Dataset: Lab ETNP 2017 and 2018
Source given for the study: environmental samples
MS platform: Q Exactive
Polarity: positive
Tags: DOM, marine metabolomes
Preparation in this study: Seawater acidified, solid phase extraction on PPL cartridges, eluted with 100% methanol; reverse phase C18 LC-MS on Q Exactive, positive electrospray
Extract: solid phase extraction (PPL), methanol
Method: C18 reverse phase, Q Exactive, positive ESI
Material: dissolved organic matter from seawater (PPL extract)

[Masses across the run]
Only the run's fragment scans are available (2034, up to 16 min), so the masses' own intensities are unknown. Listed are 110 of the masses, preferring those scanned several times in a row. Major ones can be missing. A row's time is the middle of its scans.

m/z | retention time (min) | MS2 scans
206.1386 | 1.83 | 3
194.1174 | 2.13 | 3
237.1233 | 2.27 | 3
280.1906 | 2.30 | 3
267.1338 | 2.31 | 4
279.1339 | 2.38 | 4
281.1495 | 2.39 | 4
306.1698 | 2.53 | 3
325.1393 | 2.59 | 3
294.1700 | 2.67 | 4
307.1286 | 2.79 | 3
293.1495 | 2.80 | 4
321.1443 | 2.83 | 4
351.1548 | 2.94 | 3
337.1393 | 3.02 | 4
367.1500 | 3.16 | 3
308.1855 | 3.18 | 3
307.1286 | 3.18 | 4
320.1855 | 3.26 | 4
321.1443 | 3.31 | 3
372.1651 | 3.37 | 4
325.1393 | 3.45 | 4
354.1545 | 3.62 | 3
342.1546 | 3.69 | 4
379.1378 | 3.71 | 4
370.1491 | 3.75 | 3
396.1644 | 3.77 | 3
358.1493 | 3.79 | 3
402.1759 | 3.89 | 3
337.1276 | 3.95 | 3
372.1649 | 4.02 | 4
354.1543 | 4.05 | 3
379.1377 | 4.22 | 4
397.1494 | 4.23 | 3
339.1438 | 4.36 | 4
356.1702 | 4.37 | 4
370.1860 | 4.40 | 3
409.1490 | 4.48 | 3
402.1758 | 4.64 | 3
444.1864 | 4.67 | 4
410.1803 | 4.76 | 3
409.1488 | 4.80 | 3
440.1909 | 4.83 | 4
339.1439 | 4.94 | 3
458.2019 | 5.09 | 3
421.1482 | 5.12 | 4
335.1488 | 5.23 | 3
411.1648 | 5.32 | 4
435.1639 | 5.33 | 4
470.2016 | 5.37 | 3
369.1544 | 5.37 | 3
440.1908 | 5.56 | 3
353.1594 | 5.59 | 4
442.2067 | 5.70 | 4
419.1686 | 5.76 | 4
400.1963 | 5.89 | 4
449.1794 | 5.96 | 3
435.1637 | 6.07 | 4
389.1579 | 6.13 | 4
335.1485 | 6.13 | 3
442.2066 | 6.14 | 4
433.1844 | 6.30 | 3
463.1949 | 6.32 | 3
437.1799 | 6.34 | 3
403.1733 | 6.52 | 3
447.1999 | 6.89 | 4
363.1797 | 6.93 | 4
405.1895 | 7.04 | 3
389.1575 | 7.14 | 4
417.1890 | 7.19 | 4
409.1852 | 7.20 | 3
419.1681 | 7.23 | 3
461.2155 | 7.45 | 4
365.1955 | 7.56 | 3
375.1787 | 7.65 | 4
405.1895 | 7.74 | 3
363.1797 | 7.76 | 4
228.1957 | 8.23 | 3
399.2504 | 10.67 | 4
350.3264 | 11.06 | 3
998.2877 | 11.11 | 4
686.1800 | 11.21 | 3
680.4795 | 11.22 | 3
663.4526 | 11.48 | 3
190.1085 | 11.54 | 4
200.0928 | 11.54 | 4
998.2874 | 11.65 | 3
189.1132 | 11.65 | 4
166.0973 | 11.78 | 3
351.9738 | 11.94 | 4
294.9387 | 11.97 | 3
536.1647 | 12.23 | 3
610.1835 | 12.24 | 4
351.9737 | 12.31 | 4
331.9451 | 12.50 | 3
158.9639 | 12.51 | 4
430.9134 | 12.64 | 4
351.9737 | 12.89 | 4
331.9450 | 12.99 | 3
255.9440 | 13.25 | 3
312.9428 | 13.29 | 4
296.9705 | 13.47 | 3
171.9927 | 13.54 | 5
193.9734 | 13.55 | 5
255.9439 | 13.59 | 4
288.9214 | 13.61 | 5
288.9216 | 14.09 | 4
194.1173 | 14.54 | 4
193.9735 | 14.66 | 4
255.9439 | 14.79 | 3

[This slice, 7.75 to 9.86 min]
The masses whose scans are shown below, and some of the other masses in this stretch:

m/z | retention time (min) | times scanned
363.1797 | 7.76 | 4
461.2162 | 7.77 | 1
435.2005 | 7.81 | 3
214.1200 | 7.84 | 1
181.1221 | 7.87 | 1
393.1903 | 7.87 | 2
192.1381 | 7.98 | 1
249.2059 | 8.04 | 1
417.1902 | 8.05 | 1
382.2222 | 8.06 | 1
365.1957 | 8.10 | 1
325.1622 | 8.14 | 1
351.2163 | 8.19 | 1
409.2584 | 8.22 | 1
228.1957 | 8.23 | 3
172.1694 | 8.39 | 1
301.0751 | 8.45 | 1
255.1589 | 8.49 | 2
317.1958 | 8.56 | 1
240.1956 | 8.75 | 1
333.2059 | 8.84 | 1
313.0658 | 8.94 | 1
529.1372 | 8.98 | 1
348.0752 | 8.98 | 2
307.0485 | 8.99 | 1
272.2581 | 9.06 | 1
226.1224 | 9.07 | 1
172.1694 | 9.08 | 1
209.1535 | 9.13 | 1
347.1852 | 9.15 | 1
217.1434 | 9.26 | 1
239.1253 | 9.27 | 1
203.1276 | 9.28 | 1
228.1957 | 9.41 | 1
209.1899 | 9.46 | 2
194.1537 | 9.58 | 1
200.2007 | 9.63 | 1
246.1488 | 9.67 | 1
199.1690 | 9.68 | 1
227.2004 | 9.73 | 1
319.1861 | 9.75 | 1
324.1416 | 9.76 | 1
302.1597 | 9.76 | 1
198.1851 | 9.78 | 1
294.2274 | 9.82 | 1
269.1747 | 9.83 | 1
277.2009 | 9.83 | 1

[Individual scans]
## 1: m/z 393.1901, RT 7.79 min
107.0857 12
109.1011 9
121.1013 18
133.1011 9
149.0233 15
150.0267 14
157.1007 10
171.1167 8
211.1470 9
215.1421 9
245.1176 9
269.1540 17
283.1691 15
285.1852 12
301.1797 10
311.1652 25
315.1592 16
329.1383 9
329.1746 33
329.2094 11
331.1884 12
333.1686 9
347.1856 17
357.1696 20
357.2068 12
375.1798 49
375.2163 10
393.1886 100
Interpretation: Likely formula C21H28O7 ([M+H]+, ion C21H29O7+).
Assigned peaks:
  m/z 393.1886 precursor
  m/z 375.1798 C21H27O6+ (H2O lost)
  m/z 357.1696 C21H25O5+ (2 H2O lost)
  m/z 347.1856 C20H27O5+ (CH2O2 lost)
  m/z 333.1686 C19H25O5+ (C2H4O2 lost)
  m/z 329.1746 C20H25O4+ (CH2O2 + H2O lost)
  m/z 329.1383 C19H21O5+
  m/z 315.1592 C19H23O4+ (C2H6O3 lost)
  m/z 311.1652 C20H23O3+
  m/z 301.1797 C19H25O3+ (C2H4O4 lost)
  m/z 285.1852 C19H25O2+ (C2H4O5 lost)
  m/z 283.1691 C19H23O2+ (C2H6O5 lost)
  m/z 269.1540 C18H21O2+ (C3H8O5 lost)
  m/z 245.1176 C15H17O3+ (C6H12O4 lost)
  m/z 215.1421 C15H19O+ (C6H10O6 lost)
  m/z 171.1167 C13H15+
  m/z 157.1007 C12H13+
  m/z 149.0233 C8H5O3+
  m/z 133.1011 C10H13+
  m/z 121.1013 C9H13+
  m/z 109.1011 C8H13+
  m/z 107.0857 C8H11+

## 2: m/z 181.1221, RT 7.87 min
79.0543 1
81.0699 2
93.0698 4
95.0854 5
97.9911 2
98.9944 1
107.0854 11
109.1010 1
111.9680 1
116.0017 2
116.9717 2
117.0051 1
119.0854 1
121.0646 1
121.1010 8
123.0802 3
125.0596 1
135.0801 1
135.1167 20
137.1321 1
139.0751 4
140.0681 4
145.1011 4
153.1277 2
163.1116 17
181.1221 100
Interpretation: [M+H]+ of Dihydroactinidiolide (C11H16O2); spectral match. CC1(C)CCCC2(C)OC(=O)C=C12 Stereochemistry is not determined. Compound class: Organoheterocyclic compounds > Benzofurans.
Assigned peaks:
  m/z 181.1221 precursor
  m/z 163.1116 C11H15O+ (H2O lost)
  m/z 153.1277 C10H17O+ (CO lost)
  m/z 145.1011 C11H13+ (2 H2O lost)
  m/z 139.0751 C8H11O2+ (C3H6 lost)
  m/z 137.1321 C10H17+ (CO2 lost)
  m/z 135.1167 C10H15+ (CH2O2 lost)
  m/z 125.0596 C7H9O2+ (C4H8 lost)
  m/z 123.0802 C8H11O+ (C3H6O lost)
  m/z 121.1010 C9H13+ (C2H4O2 lost)
  m/z 121.0646 C8H9O+ (C3H8O lost)
  m/z 119.0854 C9H11+ (C2H6O2 lost)
  m/z 109.1010 C8H13+ (C3H4O2 lost)
  m/z 107.0854 C8H11+ (C3H6O2 lost)
  m/z 95.0854 C7H11+ (C4H6O2 lost)
  m/z 93.0698 C7H9+ (C4H8O2 lost)
  m/z 81.0699 C6H9+ (C5H8O2 lost)
  m/z 79.0543 C6H7+ (C5H10O2 lost)

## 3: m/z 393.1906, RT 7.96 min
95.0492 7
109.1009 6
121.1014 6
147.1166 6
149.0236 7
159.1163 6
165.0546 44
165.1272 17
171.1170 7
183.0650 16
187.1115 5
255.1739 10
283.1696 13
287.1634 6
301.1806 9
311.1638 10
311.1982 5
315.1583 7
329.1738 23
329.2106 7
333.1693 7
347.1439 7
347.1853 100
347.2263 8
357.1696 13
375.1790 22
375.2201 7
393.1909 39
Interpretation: Likely formula C21H28O7 ([M+H]+, ion C21H29O7+).
Assigned peaks:
  m/z 393.1909 precursor
  m/z 375.1790 C21H27O6+ (H2O lost)
  m/z 357.1696 C21H25O5+ (2 H2O lost)
  m/z 347.1853 C20H27O5+ (CH2O2 lost)
  m/z 333.1693 C19H25O5+ (C2H4O2 lost)
  m/z 329.1738 C20H25O4+ (CH2O2 + H2O lost)
  m/z 315.1583 C19H23O4+ (C2H6O3 lost)
  m/z 311.1638 C20H23O3+
  m/z 301.1806 C19H25O3+ (C2H4O4 lost)
  m/z 287.1634 C18H23O3+ (C3H6O4 lost)
  m/z 283.1696 C19H23O2+ (C2H6O5 lost)
  m/z 255.1739 C18H23O+ (C3H6O6 lost)
  m/z 187.1115 C13H15O+
  m/z 183.0650 C9H11O4+
  m/z 171.1170 C13H15+
  m/z 165.1272 C11H17O+
  m/z 165.0546 C9H9O3+
  m/z 159.1163 C12H15+
  m/z 149.0236 C8H5O3+
  m/z 147.1166 C11H15+
  m/z 121.1014 C9H13+
  m/z 109.1009 C8H13+
  m/z 95.0492 C6H7O+

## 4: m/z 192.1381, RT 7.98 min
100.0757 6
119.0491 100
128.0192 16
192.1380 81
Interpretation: The ion is C12H18NO+. Likely class: Benzene and substituted derivatives.
Assigned peaks:
  m/z 192.1380 precursor
  m/z 119.0491 C8H7O+ (C4H11N lost)
  m/z 100.0757 C5H10NO+ (C7H8 lost)

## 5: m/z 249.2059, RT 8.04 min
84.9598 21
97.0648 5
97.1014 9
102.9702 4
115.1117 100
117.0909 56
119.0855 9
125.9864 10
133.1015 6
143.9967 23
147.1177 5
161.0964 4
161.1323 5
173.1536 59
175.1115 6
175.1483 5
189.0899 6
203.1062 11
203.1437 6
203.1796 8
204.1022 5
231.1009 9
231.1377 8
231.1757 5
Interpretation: Likely formula C13H28O4 ([M+H]+, ion C13H29O4+). Likely class: Organooxygen compounds.
Assigned peaks:
  m/z 173.1536 C10H21O2+ (C3H8O2 lost)
  m/z 161.1323 C12H17+
  m/z 147.1177 C11H15+
  m/z 133.1015 C10H13+
  m/z 119.0855 C9H11+
  m/z 117.0909 C6H13O2+ (C7H16O2 lost)
  m/z 115.1117 C7H15O+ (C6H14O3 lost)
  m/z 97.1014 C7H13+
  m/z 97.0648 C6H9O+

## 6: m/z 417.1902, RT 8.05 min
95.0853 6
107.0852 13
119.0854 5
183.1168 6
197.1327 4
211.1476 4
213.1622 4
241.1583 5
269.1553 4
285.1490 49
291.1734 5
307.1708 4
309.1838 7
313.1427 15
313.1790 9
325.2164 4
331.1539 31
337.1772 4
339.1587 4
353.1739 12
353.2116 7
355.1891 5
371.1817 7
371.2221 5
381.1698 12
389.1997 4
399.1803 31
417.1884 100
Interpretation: The ion is C23H29O7+.
Assigned peaks:
  m/z 417.1884 precursor
  m/z 399.1803 C23H27O6+ (H2O lost)
  m/z 381.1698 C23H25O5+ (2 H2O lost)
  m/z 355.1891 C22H27O4+ (CH2O3 lost)
  m/z 353.1739 C22H25O4+ (CH2O2 + H2O lost)
  m/z 339.1587 C21H23O4+ (C2H6O3 lost)
  m/z 331.1539 C19H23O5+ (C4H6O2 lost)
  m/z 313.1790 C20H25O3+ (C3H4O4 lost)
  m/z 313.1427 C19H21O4+ (C4H8O3 lost)
  m/z 309.1838 C21H25O2+ (C2H4O5 lost)
  m/z 291.1734 C21H23O+ (C2H6O6 lost)
  m/z 285.1490 C18H21O3+ (C5H8O4 lost)
  m/z 241.1583 C17H21O+ (C6H8O6 lost)
  m/z 211.1476 C16H19+
  m/z 197.1327 C15H17+
  m/z 183.1168 C14H15+
  m/z 119.0854 C9H11+
  m/z 107.0852 C8H11+
  m/z 95.0853 C7H11+

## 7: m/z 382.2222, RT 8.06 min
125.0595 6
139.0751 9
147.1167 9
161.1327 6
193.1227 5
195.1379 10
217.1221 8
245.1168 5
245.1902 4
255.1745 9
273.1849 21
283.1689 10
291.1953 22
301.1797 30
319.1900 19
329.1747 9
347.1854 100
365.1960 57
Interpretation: Likely formula C20H28O6 ([M+NH4]+, ion C20H32NO6+).
Assigned peaks:
  m/z 365.1960 C20H29O6+ (NH3 lost)
  m/z 347.1854 C20H27O5+ (H2O + NH3 lost)
  m/z 329.1747 C20H25O4+ (2 H2O + NH3 lost)
  m/z 319.1900 C19H27O4+ (CH5NO2 lost)
  m/z 301.1797 C19H25O3+
  m/z 291.1953 C18H27O3+ (C2H5NO3 lost)
  m/z 283.1689 C19H23O2+
  m/z 273.1849 C18H25O2+ (C2H7NO4 lost)
  m/z 255.1745 C18H23O+
  m/z 245.1902 C17H25O+ (C3H7NO5 lost)
  m/z 217.1221 C14H17O2+ (C6H15NO4 lost)
  m/z 195.1379 C12H19O2+ (C8H13NO4 lost)
  m/z 193.1227 C12H17O2+ (C8H15NO4 lost)
  m/z 161.1327 C12H17+
  m/z 147.1167 C11H15+
  m/z 139.0751 C8H11O2+
  m/z 125.0595 C7H9O2+

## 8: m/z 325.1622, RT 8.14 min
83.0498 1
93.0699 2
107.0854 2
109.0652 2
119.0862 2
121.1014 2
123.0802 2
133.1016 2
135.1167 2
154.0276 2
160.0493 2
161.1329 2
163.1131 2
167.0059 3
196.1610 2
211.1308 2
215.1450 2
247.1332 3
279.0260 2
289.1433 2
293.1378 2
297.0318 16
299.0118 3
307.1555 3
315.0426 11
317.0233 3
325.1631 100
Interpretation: Best ion formula, uncertain: C15H26NaO6+. This spectrum alone may not be enough to confirm it.

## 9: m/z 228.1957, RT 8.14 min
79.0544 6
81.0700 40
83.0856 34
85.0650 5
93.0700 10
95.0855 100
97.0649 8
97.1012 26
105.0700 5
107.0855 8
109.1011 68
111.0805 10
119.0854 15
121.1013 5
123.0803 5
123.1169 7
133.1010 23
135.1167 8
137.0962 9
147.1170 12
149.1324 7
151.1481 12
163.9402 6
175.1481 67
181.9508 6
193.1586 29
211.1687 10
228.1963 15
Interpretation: The ion is C13H26NO2+. Likely class: Fatty Acyls.
Assigned peaks:
  m/z 228.1963 precursor
  m/z 211.1687 C13H23O2+ (NH3 lost)
  m/z 193.1586 C13H21O+ (H2O + NH3 lost)
  m/z 175.1481 C13H19+ (2 H2O + NH3 lost)
  m/z 151.1481 C11H19+ (C2H7NO2 lost)
  m/z 149.1324 C11H17+
  m/z 147.1170 C11H15+
  m/z 135.1167 C10H15+
  m/z 133.1010 C10H13+
  m/z 123.1169 C9H15+ (C4H11NO2 lost)
  m/z 123.0803 C8H11O+
  m/z 121.1013 C9H13+
  m/z 119.0854 C9H11+
  m/z 111.0805 C7H11O+ (C6H15NO lost)
  m/z 109.1011 C8H13+ (C5H13NO2 lost)
  m/z 107.0855 C8H11+
  m/z 105.0700 C8H9+
  m/z 97.1012 C7H13+ (C6H13NO2 lost)
  m/z 97.0649 C6H9O+ (C7H17NO lost)
  m/z 95.0855 C7H11+ (C6H15NO2 lost)
  m/z 93.0700 C7H9+
  m/z 85.0650 C5H9O+ (C8H17NO lost)
  m/z 83.0856 C6H11+ (C7H15NO2 lost)
  m/z 81.0700 C6H9+ (C7H17NO2 lost)
  m/z 79.0544 C6H7+

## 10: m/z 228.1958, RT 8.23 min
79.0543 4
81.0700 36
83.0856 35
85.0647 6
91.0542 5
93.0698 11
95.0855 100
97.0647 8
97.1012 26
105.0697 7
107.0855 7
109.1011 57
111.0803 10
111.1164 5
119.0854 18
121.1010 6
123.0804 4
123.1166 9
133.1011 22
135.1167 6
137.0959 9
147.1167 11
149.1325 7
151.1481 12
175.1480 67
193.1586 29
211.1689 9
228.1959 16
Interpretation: The ion is C13H26NO2+. Likely class: Fatty Acyls.
Assigned peaks:
  m/z 228.1959 precursor
  m/z 211.1689 C13H23O2+ (NH3 lost)
  m/z 193.1586 C13H21O+ (H2O + NH3 lost)
  m/z 175.1480 C13H19+ (2 H2O + NH3 lost)
  m/z 151.1481 C11H19+ (C2H7NO2 lost)
  m/z 149.1325 C11H17+
  m/z 147.1167 C11H15+
  m/z 135.1167 C10H15+
  m/z 133.1011 C10H13+
  m/z 123.1166 C9H15+ (C4H11NO2 lost)
  m/z 123.0804 C8H11O+
  m/z 121.1010 C9H13+
  m/z 119.0854 C9H11+
  m/z 111.1164 C8H15+ (C5H11NO2 lost)
  m/z 111.0803 C7H11O+ (C6H15NO lost)
  m/z 109.1011 C8H13+ (C5H13NO2 lost)
  m/z 107.0855 C8H11+
  m/z 105.0697 C8H9+
  m/z 97.1012 C7H13+ (C6H13NO2 lost)
  m/z 97.0647 C6H9O+ (C7H17NO lost)
  m/z 95.0855 C7H11+ (C6H15NO2 lost)
  m/z 93.0698 C7H9+
  m/z 91.0542 C7H7+
  m/z 85.0647 C5H9O+ (C8H17NO lost)
  m/z 83.0856 C6H11+ (C7H15NO2 lost)
  m/z 81.0700 C6H9+ (C7H17NO2 lost)
  m/z 79.0543 C6H7+

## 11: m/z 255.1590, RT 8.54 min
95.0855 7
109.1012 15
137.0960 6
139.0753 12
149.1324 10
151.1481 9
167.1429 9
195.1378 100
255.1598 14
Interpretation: The ion is C14H23O4+.
Assigned peaks:
  m/z 255.1598 precursor
  m/z 195.1378 C12H19O2+ (C2H4O2 lost)
  m/z 167.1429 C11H19O+ (C3H4O3 lost)
  m/z 151.1481 C11H19+ (C3H4O4 lost)
  m/z 149.1324 C11H17+ (C3H6O4 lost)
  m/z 139.0753 C8H11O2+ (C6H12O2 lost)
  m/z 137.0960 C9H13O+ (C5H10O3 lost)
  m/z 109.1012 C8H13+ (C6H10O4 lost)
  m/z 95.0855 C7H11+ (C7H12O4 lost)

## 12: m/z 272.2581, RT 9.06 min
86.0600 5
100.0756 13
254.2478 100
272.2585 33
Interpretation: Likely formula C16H33NO2 ([M+H]+, ion C16H34NO2+).
Assigned peaks:
  m/z 272.2585 precursor
  m/z 254.2478 C16H32NO+ (H2O lost)
  m/z 100.0756 C5H10NO+ (C11H24O lost)
  m/z 86.0600 C4H8NO+ (C12H26O lost)
Candidates for C16H33NO2 [M+H]+, with the chance of each:
  0.11 CCCCCCCCCCCCN1CCOC(O)C1 (in silico)
  0.89 none of these

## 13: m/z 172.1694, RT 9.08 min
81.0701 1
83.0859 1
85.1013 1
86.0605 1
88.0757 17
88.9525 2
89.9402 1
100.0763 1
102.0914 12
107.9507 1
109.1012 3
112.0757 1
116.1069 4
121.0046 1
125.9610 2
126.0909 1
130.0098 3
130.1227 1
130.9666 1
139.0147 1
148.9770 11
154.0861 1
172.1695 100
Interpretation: Likely formula C10H21NO ([M+H]+, ion C10H22NO+).
Assigned peaks:
  m/z 172.1695 precursor
  m/z 130.1227 C7H16NO+ (C3H6 lost)
  m/z 116.1069 C6H14NO+ (C4H8 lost)
  m/z 109.1012 C8H13+
  m/z 102.0914 C5H12NO+ (C5H10 lost)
  m/z 100.0763 C5H10NO+ (C5H12 lost)
  m/z 88.0757 C4H10NO+ (C6H12 lost)
  m/z 86.0605 C4H8NO+ (C6H14 lost)
  m/z 85.1013 C6H13+ (C4H9NO lost)
  m/z 83.0859 C6H11+ (C4H11NO lost)
  m/z 81.0701 C6H9+
Candidates for C10H21NO [M+H]+, with the chance of each:
  0.12 Decanamide, CCCCCCCCCC(N)=O
  0.07 N,N-Dimethyloctanamide, CCCCCCCC(=O)N(C)C
  0.81 none of these

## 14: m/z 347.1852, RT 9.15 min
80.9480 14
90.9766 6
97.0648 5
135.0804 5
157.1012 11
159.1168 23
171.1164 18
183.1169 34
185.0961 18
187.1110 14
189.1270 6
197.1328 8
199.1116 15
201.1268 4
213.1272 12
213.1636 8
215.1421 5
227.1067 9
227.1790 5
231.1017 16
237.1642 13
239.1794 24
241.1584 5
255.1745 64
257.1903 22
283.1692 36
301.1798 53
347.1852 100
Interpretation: The ion is C20H27O5+.
Assigned peaks:
  m/z 347.1852 precursor
  m/z 301.1798 C19H25O3+ (CH2O2 lost)
  m/z 283.1692 C19H23O2+ (CH2O2 + H2O lost)
  m/z 257.1903 C18H25O+ (C2H2O4 lost)
  m/z 255.1745 C18H23O+ (C2H4O4 lost)
  m/z 241.1584 C17H21O+ (C3H6O4 lost)
  m/z 239.1794 C18H23+ (C2H4O5 lost)
  m/z 237.1642 C18H21+ (C2H6O5 lost)
  m/z 231.1017 C14H15O3+ (C6H12O2 lost)
  m/z 227.1790 C17H23+ (C3H4O5 lost)
  m/z 227.1067 C15H15O2+ (C5H12O3 lost)
  m/z 215.1421 C15H19O+ (C5H8O4 lost)
  m/z 213.1636 C16H21+ (C4H6O5 lost)
  m/z 213.1272 C15H17O+ (C5H10O4 lost)
  m/z 201.1268 C14H17O+ (C6H10O4 lost)
  m/z 199.1116 C14H15O+ (C6H12O4 lost)
  m/z 197.1328 C15H17+ (C5H10O5 lost)
  m/z 189.1270 C13H17O+ (C7H10O4 lost)
  m/z 187.1110 C13H15O+ (C7H12O4 lost)
  m/z 185.0961 C13H13O+ (C7H14O4 lost)
  m/z 183.1169 C14H15+ (C6H12O5 lost)
  m/z 171.1164 C13H15+ (C7H12O5 lost)
  m/z 159.1168 C12H15+ (C8H12O5 lost)
  m/z 157.1012 C12H13+ (C8H14O5 lost)
  m/z 135.0804 C9H11O+
  m/z 97.0648 C6H9O+

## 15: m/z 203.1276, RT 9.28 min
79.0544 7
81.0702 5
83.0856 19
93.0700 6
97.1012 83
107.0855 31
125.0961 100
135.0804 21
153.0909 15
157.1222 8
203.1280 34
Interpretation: The ion is C10H19O4+. May be an in-source fragment.
Assigned peaks:
  m/z 203.1280 precursor
  m/z 157.1222 C9H17O2+ (CH2O2 lost)
  m/z 153.0909 C9H13O2+
  m/z 135.0804 C9H11O+
  m/z 125.0961 C8H13O+ (C2H6O3 lost)
  m/z 107.0855 C8H11+
  m/z 97.1012 C7H13+ (C3H6O4 lost)
  m/z 93.0700 C7H9+
  m/z 83.0856 C6H11+ (C4H8O4 lost)
  m/z 81.0702 C6H9+ (C4H10O4 lost)
  m/z 79.0544 C6H7+

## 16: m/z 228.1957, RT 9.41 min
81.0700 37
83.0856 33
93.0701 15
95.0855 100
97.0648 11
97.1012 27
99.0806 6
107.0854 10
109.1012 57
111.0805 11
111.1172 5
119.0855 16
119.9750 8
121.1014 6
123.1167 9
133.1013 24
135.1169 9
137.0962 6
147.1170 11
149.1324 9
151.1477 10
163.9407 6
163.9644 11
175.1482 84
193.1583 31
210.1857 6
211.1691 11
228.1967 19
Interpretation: The ion is C13H26NO2+. Likely class: Fatty Acyls.
Assigned peaks:
  m/z 228.1967 precursor
  m/z 211.1691 C13H23O2+ (NH3 lost)
  m/z 210.1857 C13H24NO+ (H2O lost)
  m/z 193.1583 C13H21O+ (H2O + NH3 lost)
  m/z 175.1482 C13H19+ (2 H2O + NH3 lost)
  m/z 151.1477 C11H19+ (C2H7NO2 lost)
  m/z 149.1324 C11H17+
  m/z 147.1170 C11H15+
  m/z 135.1169 C10H15+
  m/z 133.1013 C10H13+
  m/z 123.1167 C9H15+ (C4H11NO2 lost)
  m/z 121.1014 C9H13+
  m/z 119.0855 C9H11+
  m/z 111.1172 C8H15+ (C5H11NO2 lost)
  m/z 111.0805 C7H11O+ (C6H15NO lost)
  m/z 109.1012 C8H13+ (C5H13NO2 lost)
  m/z 107.0854 C8H11+
  m/z 99.0806 C6H11O+ (C7H15NO lost)
  m/z 97.1012 C7H13+ (C6H13NO2 lost)
  m/z 97.0648 C6H9O+ (C7H17NO lost)
  m/z 95.0855 C7H11+ (C6H15NO2 lost)
  m/z 93.0701 C7H9+
  m/z 83.0856 C6H11+ (C7H15NO2 lost)
  m/z 81.0700 C6H9+ (C7H17NO2 lost)

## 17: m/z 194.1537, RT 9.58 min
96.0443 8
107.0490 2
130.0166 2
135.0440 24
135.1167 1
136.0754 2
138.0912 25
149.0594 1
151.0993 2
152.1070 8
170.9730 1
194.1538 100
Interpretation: Likely formula C12H19NO ([M+H]+, ion C12H20NO+).
Assigned peaks:
  m/z 194.1538 precursor
  m/z 152.1070 C9H14NO+ (C3H6 lost)
  m/z 138.0912 C8H12NO+ (C4H8 lost)
  m/z 136.0754 C8H10NO+ (C4H10 lost)
  m/z 135.1167 C10H15+ (C2H5NO lost)
  m/z 107.0490 C7H7O+ (C5H13N lost)
  m/z 96.0443 C5H6NO+ (C7H14 lost)

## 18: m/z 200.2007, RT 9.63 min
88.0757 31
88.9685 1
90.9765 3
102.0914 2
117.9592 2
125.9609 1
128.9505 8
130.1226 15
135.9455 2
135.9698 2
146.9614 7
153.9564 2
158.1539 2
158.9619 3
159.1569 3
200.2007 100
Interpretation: Likely formula C12H25NO ([M+H]+, ion C12H26NO+).
Assigned peaks:
  m/z 200.2007 precursor
  m/z 158.1539 C9H20NO+ (C3H6 lost)
  m/z 130.1226 C7H16NO+ (C5H10 lost)
  m/z 102.0914 C5H12NO+ (C7H14 lost)
  m/z 88.0757 C4H10NO+ (C8H16 lost)

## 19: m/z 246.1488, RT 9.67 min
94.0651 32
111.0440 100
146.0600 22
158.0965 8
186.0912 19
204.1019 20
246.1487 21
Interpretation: Likely formula C15H19NO2 ([M+H]+, ion C15H20NO2+).
Assigned peaks:
  m/z 246.1487 precursor
  m/z 204.1019 C12H14NO2+ (C3H6 lost)
  m/z 186.0912 C12H12NO+ (C3H8O lost)
  m/z 158.0965 C11H12N+ (C4H8O2 lost)
  m/z 146.0600 C9H8NO+ (C6H12O lost)
  m/z 111.0440 C6H7O2+ (C9H13N lost)
  m/z 94.0651 C6H8N+ (C9H12O2 lost)

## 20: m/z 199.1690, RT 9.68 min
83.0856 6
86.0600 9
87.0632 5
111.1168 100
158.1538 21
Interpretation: The ion is C12H23O2+.
Assigned peaks:
  m/z 111.1168 C8H15+ (C4H8O2 lost)
  m/z 83.0856 C6H11+ (C6H12O2 lost)

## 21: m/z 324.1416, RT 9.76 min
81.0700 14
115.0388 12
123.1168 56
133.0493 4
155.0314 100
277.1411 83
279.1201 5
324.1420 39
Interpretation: Likely formula C14H23NO6 ([M+Na]+, ion C14H23NNaO6+). Likely class: Fatty Acyls.
Assigned peaks:
  m/z 324.1420 precursor
  m/z 279.1201 C13H20NaO5+ (CH3NO lost)
  m/z 155.0314 C5H8NaO4+ (C9H15NO2 lost)
  m/z 133.0493 C5H9O4+ (C9H14NNaO2 lost)
  m/z 123.1168 C9H15+
  m/z 115.0388 C5H7O3+
  m/z 81.0700 C6H9+

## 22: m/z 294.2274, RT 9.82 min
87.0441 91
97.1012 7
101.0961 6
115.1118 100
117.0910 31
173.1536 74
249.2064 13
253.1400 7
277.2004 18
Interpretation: Likely formula C14H28O5 ([M+NH4]+, ion C14H32NO5+).
Assigned peaks:
  m/z 277.2004 C14H29O5+ (NH3 lost)
  m/z 249.2064 C13H29O4+ (CH3NO lost)
  m/z 173.1536 C10H21O2+ (C4H11NO3 lost)
  m/z 117.0910 C6H13O2+ (C8H19NO3 lost)
  m/z 115.1118 C7H15O+ (C7H17NO4 lost)
  m/z 101.0961 C6H13O+ (C8H19NO4 lost)
  m/z 97.1012 C7H13+
  m/z 87.0441 C4H7O2+
Candidates for C14H28O5 [M+NH4]+, with the chance of each:
  0.09 2-[2-(2-butoxypropoxy)propoxy]propyl formate, CCCCOC(C)COC(C)COC(C)COC=O
  0.07 CCCCOCC(C)OCC(C)OCC(C)OC=O (in silico)
  0.03 CCCCOCCCOCCCOCCCOC=O (in silico)
  0.03 2-[2-(2-butan-2-yloxypropoxy)propoxy]propyl formate, CCC(C)OC(C)COC(C)COC(C)COC=O
  0.78 none of these

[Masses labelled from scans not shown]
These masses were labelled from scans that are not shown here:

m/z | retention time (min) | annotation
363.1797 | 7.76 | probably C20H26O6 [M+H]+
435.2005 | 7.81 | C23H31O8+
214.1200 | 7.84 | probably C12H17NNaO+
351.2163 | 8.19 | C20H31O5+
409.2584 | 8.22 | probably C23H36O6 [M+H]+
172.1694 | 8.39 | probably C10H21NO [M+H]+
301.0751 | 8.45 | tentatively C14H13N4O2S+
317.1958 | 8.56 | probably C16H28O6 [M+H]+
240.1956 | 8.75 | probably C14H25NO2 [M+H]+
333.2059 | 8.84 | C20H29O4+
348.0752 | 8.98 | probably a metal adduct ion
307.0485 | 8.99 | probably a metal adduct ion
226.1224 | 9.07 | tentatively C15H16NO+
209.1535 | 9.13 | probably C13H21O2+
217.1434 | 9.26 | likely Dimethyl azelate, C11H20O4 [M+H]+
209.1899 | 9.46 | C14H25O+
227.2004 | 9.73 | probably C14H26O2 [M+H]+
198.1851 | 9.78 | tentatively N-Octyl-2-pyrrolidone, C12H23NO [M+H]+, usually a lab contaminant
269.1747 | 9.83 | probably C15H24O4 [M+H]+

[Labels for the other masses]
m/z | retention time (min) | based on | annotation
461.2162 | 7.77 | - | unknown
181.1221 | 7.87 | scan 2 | putatively Dihydroactinidiolide, C11H16O2 [M+H]+
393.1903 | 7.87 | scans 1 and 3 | probably C21H28O7 [M+H]+
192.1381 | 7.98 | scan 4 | C12H18NO+
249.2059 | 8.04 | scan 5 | probably C13H28O4 [M+H]+
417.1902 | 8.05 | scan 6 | C23H29O7+
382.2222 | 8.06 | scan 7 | probably C20H28O6 [M+NH4]+
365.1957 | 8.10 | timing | probably [M+H]+ of the molecule that gives 382.2222 (C20H28O6)
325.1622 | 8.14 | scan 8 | tentatively C15H26NaO6+
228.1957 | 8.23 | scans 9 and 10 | C13H26NO2+
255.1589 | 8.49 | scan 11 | C14H23O4+
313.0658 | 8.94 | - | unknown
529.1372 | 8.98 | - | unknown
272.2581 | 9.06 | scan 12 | probably C16H33NO2 [M+H]+
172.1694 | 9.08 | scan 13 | probably C10H21NO [M+H]+
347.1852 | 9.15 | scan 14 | C20H27O5+
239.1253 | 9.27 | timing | probably [M+Na]+ of the molecule that gives 217.1434 (likely Dimethyl azelate)
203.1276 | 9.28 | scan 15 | C10H19O4+
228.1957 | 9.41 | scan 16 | C13H26NO2+
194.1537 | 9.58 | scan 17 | probably C12H19NO [M+H]+
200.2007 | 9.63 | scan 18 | probably C12H25NO [M+H]+
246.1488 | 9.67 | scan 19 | probably C15H19NO2 [M+H]+
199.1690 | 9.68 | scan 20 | C12H23O2+
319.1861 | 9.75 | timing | probably [M+NH4]+ of the molecule that gives 324.1416 (C14H23NO6)
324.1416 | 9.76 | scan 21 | probably C14H23NO6 [M+Na]+
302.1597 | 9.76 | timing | probably [M+H]+ of the molecule that gives 324.1416 (C14H23NO6)
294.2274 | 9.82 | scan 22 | probably C14H28O5 [M+NH4]+
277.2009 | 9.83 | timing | probably [M+H]+ of the molecule that gives 294.2274 (C14H28O5)

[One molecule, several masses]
- At 8.06 min, 2 masses probably come from one molecule, C20H28O6: 382.2222 [M+NH4]+ and 365.1957 [M+H]+.
- At 9.26 min, 2 masses probably come from one molecule, likely Dimethyl azelate (C11H20O4): 217.1434 [M+H]+ and 239.1253 [M+Na]+.
- At 9.76 min, 3 masses probably come from one molecule, C14H23NO6: 324.1416 [M+Na]+, 302.1597 [M+H]+ and 319.1861 [M+NH4]+.
- At 9.82 min, 2 masses probably come from one molecule, C14H28O5: 294.2274 [M+NH4]+ and 277.2009 [M+H]+.